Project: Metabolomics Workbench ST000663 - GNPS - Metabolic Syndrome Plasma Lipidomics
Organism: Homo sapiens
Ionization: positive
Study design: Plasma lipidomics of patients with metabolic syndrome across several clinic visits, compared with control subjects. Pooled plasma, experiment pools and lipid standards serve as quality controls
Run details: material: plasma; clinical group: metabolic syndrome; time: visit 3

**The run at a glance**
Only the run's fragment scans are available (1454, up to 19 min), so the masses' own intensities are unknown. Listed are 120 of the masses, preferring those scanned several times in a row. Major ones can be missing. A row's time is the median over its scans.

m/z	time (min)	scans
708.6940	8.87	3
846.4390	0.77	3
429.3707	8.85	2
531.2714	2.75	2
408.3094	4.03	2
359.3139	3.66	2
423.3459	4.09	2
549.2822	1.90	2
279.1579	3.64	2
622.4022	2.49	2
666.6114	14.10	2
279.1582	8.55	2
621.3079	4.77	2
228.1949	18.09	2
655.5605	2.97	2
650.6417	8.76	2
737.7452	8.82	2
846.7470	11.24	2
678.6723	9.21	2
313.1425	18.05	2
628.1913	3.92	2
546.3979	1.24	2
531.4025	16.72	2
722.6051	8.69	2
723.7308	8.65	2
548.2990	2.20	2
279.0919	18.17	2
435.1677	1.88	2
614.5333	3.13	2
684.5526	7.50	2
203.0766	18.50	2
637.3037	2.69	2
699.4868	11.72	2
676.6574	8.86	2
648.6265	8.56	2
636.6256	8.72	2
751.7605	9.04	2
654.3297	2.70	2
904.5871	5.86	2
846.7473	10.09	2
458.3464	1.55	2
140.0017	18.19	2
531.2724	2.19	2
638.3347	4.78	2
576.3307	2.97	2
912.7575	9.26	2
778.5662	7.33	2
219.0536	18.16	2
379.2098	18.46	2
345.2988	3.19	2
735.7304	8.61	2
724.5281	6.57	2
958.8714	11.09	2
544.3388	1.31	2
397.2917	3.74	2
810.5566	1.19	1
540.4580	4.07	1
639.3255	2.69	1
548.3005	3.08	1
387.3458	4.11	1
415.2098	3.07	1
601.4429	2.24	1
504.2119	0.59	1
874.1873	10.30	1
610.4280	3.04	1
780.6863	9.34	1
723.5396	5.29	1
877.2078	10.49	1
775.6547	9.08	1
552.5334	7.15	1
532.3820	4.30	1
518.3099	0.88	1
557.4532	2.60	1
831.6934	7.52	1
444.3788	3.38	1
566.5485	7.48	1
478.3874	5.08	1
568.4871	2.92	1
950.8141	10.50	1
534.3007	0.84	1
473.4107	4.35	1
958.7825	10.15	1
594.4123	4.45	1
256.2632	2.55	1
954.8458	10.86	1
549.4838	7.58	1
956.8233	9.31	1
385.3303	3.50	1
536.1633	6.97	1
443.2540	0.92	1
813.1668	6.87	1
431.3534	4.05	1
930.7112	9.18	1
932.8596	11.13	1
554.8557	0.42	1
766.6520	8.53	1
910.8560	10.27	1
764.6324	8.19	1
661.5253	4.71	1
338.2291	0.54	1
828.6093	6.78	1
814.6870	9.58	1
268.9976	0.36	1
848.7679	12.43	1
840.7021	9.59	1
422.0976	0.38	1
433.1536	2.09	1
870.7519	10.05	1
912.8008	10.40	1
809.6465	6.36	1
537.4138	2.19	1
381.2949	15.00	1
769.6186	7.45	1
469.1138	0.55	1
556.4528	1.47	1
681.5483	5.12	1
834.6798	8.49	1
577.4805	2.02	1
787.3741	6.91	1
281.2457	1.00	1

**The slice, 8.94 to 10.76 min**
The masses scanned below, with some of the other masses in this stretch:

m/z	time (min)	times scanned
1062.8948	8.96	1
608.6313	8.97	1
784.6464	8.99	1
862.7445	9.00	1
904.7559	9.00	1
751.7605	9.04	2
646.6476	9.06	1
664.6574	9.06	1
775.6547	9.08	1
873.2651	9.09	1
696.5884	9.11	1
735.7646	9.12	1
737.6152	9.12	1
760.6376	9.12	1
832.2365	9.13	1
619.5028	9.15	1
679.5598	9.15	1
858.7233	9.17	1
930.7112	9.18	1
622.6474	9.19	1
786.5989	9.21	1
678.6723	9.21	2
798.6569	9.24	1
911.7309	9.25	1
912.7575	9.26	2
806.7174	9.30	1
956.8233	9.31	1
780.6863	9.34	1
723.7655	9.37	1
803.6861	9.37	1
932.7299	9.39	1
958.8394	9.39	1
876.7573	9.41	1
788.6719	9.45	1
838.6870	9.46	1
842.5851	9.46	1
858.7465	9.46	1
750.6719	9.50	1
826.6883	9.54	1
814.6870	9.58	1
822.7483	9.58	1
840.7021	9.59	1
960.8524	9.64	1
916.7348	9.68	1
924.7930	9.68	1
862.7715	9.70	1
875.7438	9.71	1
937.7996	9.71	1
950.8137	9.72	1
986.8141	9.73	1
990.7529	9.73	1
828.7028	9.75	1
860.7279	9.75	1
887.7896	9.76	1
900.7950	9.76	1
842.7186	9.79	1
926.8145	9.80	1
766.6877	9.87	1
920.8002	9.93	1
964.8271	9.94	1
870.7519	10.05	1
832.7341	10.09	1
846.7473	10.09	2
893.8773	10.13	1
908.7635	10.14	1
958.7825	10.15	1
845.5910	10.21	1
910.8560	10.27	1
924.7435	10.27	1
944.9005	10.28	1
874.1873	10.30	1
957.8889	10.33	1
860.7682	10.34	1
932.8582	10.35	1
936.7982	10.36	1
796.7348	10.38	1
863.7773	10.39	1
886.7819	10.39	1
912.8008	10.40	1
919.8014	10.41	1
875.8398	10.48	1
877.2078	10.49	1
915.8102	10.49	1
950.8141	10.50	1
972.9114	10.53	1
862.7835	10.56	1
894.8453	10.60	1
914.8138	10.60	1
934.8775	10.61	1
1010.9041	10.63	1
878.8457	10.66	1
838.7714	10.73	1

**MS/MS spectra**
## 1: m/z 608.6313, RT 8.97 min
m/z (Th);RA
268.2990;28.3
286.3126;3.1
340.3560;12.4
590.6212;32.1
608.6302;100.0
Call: Ion C40H82NO2+, likely [M+H]+ of C40H81NO2; structure open.
Assigned peaks: 268.2990: C18H38N+; 286.3126: C18H40NO+; 340.3560: C22H46NO+; 590.6212: C40H80NO+ loss of H2O; 608.6302: C40H82NO2+ (precursor)

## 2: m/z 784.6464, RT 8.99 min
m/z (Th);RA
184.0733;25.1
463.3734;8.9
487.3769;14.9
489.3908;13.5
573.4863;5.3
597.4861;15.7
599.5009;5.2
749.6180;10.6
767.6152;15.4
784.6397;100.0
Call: Lipid: TG 46:6 (C49H82O6, [M+NH4]+).
Assigned peaks: 487.3769: C31H51O4+; 489.3908: C31H53O4+; 573.4863: C37H65O4+; 597.4861: C39H65O4+ loss of C10H21NO2; 599.5009: C39H67O4+ loss of C10H19NO2; 767.6152: C49H83O6+ loss of NH3; 784.6397: C49H86NO6+ (precursor)

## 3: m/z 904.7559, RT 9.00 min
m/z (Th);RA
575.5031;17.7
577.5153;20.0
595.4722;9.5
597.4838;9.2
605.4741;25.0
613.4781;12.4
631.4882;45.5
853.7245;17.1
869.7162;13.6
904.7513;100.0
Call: The ion is best explained as C55H102NO8+.
Assigned peaks: 575.5031: C37H67O4+; 577.5153: C37H69O4+; 605.4741: C37H65O6+; 904.7513: C55H102NO8+ (precursor)

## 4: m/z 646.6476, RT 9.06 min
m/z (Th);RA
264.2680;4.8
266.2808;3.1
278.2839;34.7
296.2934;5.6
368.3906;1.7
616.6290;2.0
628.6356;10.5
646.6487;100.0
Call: Composition C43H84NO2+; not identified further.
Assigned peaks: 264.2680: C18H34N+; 278.2839: C19H36N+; 296.2934: C19H38NO+; 368.3906: C24H50NO+; 628.6356: C43H82NO+ loss of H2O; 646.6487: C43H84NO2+ (precursor)

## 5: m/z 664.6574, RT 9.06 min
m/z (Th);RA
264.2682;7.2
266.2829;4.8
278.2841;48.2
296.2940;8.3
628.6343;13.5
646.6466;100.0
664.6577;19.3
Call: Composition C43H86NO3+; not identified further. Class: Sphingolipids.
Assigned peaks: 264.2682: C18H34N+; 266.2829: C18H36N+; 278.2841: C19H36N+; 296.2940: C19H38NO+; 646.6466: C43H84NO2+ loss of H2O; 664.6577: C43H86NO3+ (precursor)

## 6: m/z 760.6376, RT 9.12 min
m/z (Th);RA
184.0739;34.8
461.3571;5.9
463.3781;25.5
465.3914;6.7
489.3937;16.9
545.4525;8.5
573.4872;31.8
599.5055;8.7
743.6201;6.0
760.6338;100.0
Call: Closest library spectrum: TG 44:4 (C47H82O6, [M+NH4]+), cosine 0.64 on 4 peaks; too weak to name it.

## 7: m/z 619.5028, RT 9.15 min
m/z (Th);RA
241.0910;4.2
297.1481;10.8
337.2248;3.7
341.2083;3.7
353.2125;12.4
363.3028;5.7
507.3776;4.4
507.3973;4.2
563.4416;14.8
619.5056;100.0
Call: Precursor loses C4H8 to 563.4416.

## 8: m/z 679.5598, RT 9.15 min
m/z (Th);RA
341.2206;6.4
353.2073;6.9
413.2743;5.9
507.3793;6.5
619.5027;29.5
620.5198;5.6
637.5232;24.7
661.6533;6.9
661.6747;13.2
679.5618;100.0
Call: Tentative composition C45H75O4+. This ion alone may not settle the call.

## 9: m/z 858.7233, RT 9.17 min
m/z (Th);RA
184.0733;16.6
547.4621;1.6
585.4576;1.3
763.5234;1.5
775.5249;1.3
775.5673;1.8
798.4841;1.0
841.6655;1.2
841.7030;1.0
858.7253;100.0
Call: [M+H]+ of PC O-42:1, C50H100NO7P (rule-based lipid annotation). Sum composition; the individual chains are not resolved.
Assigned peaks: 184.0733: C5H15NO4P+; 841.7030: C50H98O7P+ loss of NH3; 858.7253: C50H101NO7P+ (precursor)

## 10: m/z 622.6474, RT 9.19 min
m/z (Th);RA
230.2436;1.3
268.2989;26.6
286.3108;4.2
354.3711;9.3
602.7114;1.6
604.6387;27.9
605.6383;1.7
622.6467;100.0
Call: Ion C41H84NO2+, likely [M+H]+ of C41H83NO2; structure open.
Assigned peaks: 268.2989: C18H38N+; 286.3108: C18H40NO+; 354.3711: C23H48NO+; 604.6387: C41H82NO+ loss of H2O; 622.6467: C41H84NO2+ (precursor)
Candidates for C41H83NO2 [M+H]+, with the chance of each: CCCCCCCCCCCCCCCCCCCCCCC(=O)NC(C)C(O)CCCCCCCCCCCCCCC (in silico) 0.19; other 0.81

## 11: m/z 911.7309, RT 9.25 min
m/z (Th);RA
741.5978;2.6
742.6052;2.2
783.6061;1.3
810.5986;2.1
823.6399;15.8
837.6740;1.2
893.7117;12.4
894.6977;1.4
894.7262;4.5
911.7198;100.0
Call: Tentative composition C55H100NaO8+.
Assigned peaks: 742.6052: C45H83NaO6+•; 783.6061: C47H84NaO7+ loss of C8H16O; 823.6399: C50H88NaO7+ loss of C5H12O; 894.7262: C55H99NaO7+•

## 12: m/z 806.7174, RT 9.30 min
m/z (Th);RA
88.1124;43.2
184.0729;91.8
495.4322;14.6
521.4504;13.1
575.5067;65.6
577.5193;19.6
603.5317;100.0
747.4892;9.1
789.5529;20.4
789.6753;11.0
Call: Formula only (level 4): ion C50H96NO6+; adduct uncertain.
Assigned peaks: 88.1124: C5H14N+; 575.5067: C37H67O4+; 577.5193: C37H69O4+; 603.5317: C39H71O4+

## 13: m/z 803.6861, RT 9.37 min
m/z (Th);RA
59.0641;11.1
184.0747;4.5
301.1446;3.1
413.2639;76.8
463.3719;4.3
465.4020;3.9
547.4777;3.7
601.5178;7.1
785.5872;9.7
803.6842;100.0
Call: Tentative composition C49H91N2O6+. This ion alone may not settle the call.
Assigned peaks: 184.0747: C12H10NO+; 301.1446: C18H21O4+; 413.2639: C21H37N2O6+; 463.3719: C24H51N2O6+; 465.4020: C28H53N2O3+; 803.6842: C49H91N2O6+ (precursor)

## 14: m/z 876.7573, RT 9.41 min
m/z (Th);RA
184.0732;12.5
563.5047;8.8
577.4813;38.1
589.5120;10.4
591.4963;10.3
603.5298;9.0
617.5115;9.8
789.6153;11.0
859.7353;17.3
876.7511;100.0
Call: Precursor loses NH3 to 859.7353.

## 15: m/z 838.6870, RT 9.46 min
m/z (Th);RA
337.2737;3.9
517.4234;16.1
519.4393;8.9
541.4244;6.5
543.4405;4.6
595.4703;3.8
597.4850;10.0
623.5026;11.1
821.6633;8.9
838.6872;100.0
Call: triacylglycerol; TG 50:7; C53H88O6; [M+NH4]+.
Assigned peaks: 337.2737: C21H37O3+; 517.4234: C33H57O4+; 519.4393: C33H59O4+; 541.4244: C35H57O4+; 543.4405: C35H59O4+; 595.4703: C39H63O4+; 597.4850: C39H65O4+; 623.5026: C41H67O4+; 821.6633: C53H89O6+ loss of NH3; 838.6872: C53H92NO6+ (precursor)

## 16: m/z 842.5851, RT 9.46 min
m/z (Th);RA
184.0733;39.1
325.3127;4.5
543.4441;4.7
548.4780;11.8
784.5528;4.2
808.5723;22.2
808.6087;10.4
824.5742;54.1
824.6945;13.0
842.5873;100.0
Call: Tentative composition C46H85NO10P+.

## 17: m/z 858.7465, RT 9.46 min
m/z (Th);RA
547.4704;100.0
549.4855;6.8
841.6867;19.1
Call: Ion C54H100NO6+, likely [M+NH4]+ of C54H96O6; structure open.
Assigned peaks: 547.4704: C35H63O4+; 549.4855: C35H65O4+

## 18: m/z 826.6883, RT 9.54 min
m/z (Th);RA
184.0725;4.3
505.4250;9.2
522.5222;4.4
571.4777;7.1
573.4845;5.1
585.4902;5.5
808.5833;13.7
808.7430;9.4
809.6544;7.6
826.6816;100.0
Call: Level 4: C52H92NO6+.
Assigned peaks: 505.4250: C32H57O4+; 522.5222: C34H68NO2+; 573.4845: C37H65O4+; 585.4902: C38H65O4+

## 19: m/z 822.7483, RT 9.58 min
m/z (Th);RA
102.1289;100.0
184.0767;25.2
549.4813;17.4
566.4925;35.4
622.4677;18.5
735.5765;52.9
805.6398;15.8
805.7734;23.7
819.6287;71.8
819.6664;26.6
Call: Tentative composition C51H100NO6+. This scan alone may not settle the call.

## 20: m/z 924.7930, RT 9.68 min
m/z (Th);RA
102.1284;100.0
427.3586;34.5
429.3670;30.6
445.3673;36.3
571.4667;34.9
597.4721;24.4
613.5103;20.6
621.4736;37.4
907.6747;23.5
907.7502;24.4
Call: Tentative composition C59H106NO6+. This scan alone may not settle the call.
Assigned peaks: 427.3586: C29H47O2+; 445.3673: C29H49O3+; 597.4721: C38H63NO4+•; 613.5103: C39H67NO4+•

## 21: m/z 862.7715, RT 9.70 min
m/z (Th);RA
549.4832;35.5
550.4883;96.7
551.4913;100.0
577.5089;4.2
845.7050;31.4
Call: Tentative composition C54H102NO6+. The selected precursor is its M+2 isotope peak.

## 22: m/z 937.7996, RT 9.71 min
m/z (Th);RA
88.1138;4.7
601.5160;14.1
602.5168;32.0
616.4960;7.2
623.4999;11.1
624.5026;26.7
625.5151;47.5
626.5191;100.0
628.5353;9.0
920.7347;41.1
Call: Tentative composition C60H106NO6+. The selected precursor is its M+1 isotope peak.

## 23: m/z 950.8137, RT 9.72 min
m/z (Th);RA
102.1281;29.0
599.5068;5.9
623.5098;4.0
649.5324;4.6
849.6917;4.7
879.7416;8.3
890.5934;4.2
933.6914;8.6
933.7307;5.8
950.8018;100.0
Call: Tentative composition C61H108NO6+.
Assigned peaks: 599.5068: C39H67O4+; 623.5098: C37H69NO6+•; 649.5324: C39H71NO6+•; 849.6917: C55H93O6+ loss of C6H15N; 879.7416: C57H99O6+ loss of C4H9N

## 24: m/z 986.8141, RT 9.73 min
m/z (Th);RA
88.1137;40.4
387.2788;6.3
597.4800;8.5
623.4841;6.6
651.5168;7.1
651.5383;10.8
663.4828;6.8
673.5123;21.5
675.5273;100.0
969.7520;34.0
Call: Tentative composition C64H108NO6+.
Assigned peaks: 675.5273: C44H69NO4+•

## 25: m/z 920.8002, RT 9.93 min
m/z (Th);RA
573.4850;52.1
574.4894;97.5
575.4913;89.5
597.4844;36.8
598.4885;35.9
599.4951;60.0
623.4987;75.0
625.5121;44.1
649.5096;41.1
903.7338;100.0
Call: Tentative composition C60H106NO5+. This ion alone may not settle the call.

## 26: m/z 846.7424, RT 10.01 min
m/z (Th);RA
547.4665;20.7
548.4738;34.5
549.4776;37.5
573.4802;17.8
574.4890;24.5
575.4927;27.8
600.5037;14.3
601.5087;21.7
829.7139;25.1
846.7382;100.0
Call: Composition C53H98NO6+; not identified further. The selected precursor is its M+2 isotope peak.

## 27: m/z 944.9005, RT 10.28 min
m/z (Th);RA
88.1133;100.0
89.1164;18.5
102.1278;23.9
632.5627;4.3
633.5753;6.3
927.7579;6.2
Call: By mass alone: 102.1278 C6H16N+, 88.1133 C5H14N+.

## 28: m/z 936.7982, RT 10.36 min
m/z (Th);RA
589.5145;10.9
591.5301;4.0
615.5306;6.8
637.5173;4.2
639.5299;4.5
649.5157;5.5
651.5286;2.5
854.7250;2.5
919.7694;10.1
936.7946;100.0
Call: Composition C60H106NO6+; not identified further. Class: Glycerolipids.
Assigned peaks: 615.5306: C40H71O4+; 637.5173: C42H69O4+; 649.5157: C43H69O4+; 854.7250: C54H96NO6+ loss of C6H10; 919.7694: C60H103O6+ loss of NH3; 936.7946: C60H106NO6+ (precursor)

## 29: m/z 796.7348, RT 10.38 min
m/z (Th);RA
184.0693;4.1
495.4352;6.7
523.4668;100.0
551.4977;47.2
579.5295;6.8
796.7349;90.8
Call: Composition C49H98NO6+; not identified further. This scan alone may not settle the call. Some main peaks are unassigned, so the spectrum may be mixed.

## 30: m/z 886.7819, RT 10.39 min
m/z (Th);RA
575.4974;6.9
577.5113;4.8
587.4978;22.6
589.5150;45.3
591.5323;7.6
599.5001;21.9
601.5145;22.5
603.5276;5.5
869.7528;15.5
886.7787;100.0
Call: Composition C56H104NO6+; not identified further.

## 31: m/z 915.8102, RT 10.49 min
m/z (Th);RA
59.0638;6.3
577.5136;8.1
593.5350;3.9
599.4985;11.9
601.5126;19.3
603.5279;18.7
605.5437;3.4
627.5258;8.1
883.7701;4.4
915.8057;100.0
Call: Tentative composition C58H108NO6+. The selected precursor is its M+1 isotope peak.

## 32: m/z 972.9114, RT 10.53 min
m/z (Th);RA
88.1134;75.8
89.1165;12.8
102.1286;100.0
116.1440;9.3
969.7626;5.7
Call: By mass alone: 116.1440 C7H18N+, 102.1286 C6H16N+.

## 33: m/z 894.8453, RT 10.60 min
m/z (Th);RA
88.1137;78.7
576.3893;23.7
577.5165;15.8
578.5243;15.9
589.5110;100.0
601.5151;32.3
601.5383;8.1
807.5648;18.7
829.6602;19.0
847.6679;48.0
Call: Tentative composition C56H112NO6+.

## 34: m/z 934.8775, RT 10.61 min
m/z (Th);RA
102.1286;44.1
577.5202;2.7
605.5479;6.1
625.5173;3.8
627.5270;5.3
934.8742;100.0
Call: Tentative composition C59H116NO6+.
Assigned peaks: 577.5202: C37H69O4+; 605.5479: C39H73O4+; 934.8742: C59H116NO6+ (precursor)

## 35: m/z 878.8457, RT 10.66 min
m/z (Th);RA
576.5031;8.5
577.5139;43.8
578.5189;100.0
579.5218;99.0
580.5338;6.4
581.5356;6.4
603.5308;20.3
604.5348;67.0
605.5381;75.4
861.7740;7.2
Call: Tentative composition C56H112NO5+. Some main peaks are unassigned, so the spectrum may be mixed.

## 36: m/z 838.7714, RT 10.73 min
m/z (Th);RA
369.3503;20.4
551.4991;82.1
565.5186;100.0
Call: Tentative composition C52H102NO6+.

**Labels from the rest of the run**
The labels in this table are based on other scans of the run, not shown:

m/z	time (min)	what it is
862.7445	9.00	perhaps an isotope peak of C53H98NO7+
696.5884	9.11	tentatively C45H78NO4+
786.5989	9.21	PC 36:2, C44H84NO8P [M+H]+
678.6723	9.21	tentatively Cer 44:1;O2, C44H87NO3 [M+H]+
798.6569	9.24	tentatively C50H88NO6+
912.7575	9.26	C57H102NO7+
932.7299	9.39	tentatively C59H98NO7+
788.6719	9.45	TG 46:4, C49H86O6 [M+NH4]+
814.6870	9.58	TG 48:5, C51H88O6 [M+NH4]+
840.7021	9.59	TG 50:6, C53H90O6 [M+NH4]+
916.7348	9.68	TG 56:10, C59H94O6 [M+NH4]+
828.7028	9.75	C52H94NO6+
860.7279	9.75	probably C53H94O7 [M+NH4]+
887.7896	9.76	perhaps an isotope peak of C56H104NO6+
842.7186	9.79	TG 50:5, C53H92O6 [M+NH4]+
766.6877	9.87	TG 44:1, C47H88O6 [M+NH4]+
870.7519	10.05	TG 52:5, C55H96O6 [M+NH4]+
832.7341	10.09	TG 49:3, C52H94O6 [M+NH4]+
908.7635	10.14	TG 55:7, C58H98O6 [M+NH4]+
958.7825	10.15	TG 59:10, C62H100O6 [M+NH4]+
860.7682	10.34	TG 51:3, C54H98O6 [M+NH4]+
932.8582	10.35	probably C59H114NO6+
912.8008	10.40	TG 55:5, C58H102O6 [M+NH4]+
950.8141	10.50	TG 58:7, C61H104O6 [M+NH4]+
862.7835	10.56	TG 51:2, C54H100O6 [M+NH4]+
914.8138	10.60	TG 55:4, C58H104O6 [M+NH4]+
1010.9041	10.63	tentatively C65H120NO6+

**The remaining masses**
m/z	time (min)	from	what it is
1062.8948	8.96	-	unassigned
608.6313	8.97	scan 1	probably C40H81NO2 [M+H]+
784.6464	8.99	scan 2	TG 46:6, C49H82O6 [M+NH4]+
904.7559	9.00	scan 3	C55H102NO8+
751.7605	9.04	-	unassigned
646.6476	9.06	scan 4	C43H84NO2+
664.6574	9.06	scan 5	C43H86NO3+
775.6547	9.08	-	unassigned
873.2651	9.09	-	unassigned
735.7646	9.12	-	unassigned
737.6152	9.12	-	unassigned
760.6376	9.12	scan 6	unassigned
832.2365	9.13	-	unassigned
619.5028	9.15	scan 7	unassigned
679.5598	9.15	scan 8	tentatively C45H75O4+
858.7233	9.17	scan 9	PC O-42:1, C50H100NO7P [M+H]+
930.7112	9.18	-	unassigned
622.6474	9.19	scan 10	probably C41H83NO2 [M+H]+
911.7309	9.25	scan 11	tentatively C55H100NaO8+
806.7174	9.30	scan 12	C50H96NO6+
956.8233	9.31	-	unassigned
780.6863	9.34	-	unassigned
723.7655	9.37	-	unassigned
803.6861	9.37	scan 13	tentatively C49H91N2O6+
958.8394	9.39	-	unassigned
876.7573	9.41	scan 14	unassigned
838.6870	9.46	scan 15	TG 50:7, C53H88O6 [M+NH4]+
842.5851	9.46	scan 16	tentatively C46H85NO10P+
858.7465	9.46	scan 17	probably C54H96O6 [M+NH4]+
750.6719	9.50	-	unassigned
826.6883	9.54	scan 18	C52H92NO6+
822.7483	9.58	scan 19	tentatively C51H100NO6+
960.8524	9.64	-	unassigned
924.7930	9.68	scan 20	tentatively C59H106NO6+
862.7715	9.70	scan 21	perhaps an isotope peak of C54H102NO6+
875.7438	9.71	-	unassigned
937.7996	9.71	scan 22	perhaps an isotope peak of C60H106NO6+
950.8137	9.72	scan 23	tentatively C61H108NO6+
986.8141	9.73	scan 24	tentatively C64H108NO6+
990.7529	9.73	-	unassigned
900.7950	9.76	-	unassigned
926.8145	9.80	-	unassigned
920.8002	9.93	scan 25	tentatively C60H106NO5+
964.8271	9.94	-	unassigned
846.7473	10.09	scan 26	perhaps an isotope peak of C53H98NO6+
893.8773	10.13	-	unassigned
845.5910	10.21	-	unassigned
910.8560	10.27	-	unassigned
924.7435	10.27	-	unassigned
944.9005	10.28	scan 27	unassigned
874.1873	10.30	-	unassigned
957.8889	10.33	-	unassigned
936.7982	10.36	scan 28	C60H106NO6+
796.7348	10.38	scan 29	probably C49H98NO6+ (the spectrum may be mixed)
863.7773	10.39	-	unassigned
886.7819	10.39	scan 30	probably C56H104NO6+
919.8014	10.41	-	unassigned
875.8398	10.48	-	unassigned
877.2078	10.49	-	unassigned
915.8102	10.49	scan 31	perhaps an isotope peak of C58H108NO6+
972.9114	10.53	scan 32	unassigned
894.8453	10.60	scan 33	tentatively C56H112NO6+
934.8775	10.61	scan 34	tentatively C59H116NO6+
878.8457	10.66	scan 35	tentatively C56H112NO5+ (the spectrum may be mixed)
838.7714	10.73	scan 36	perhaps an isotope peak of C52H102NO6+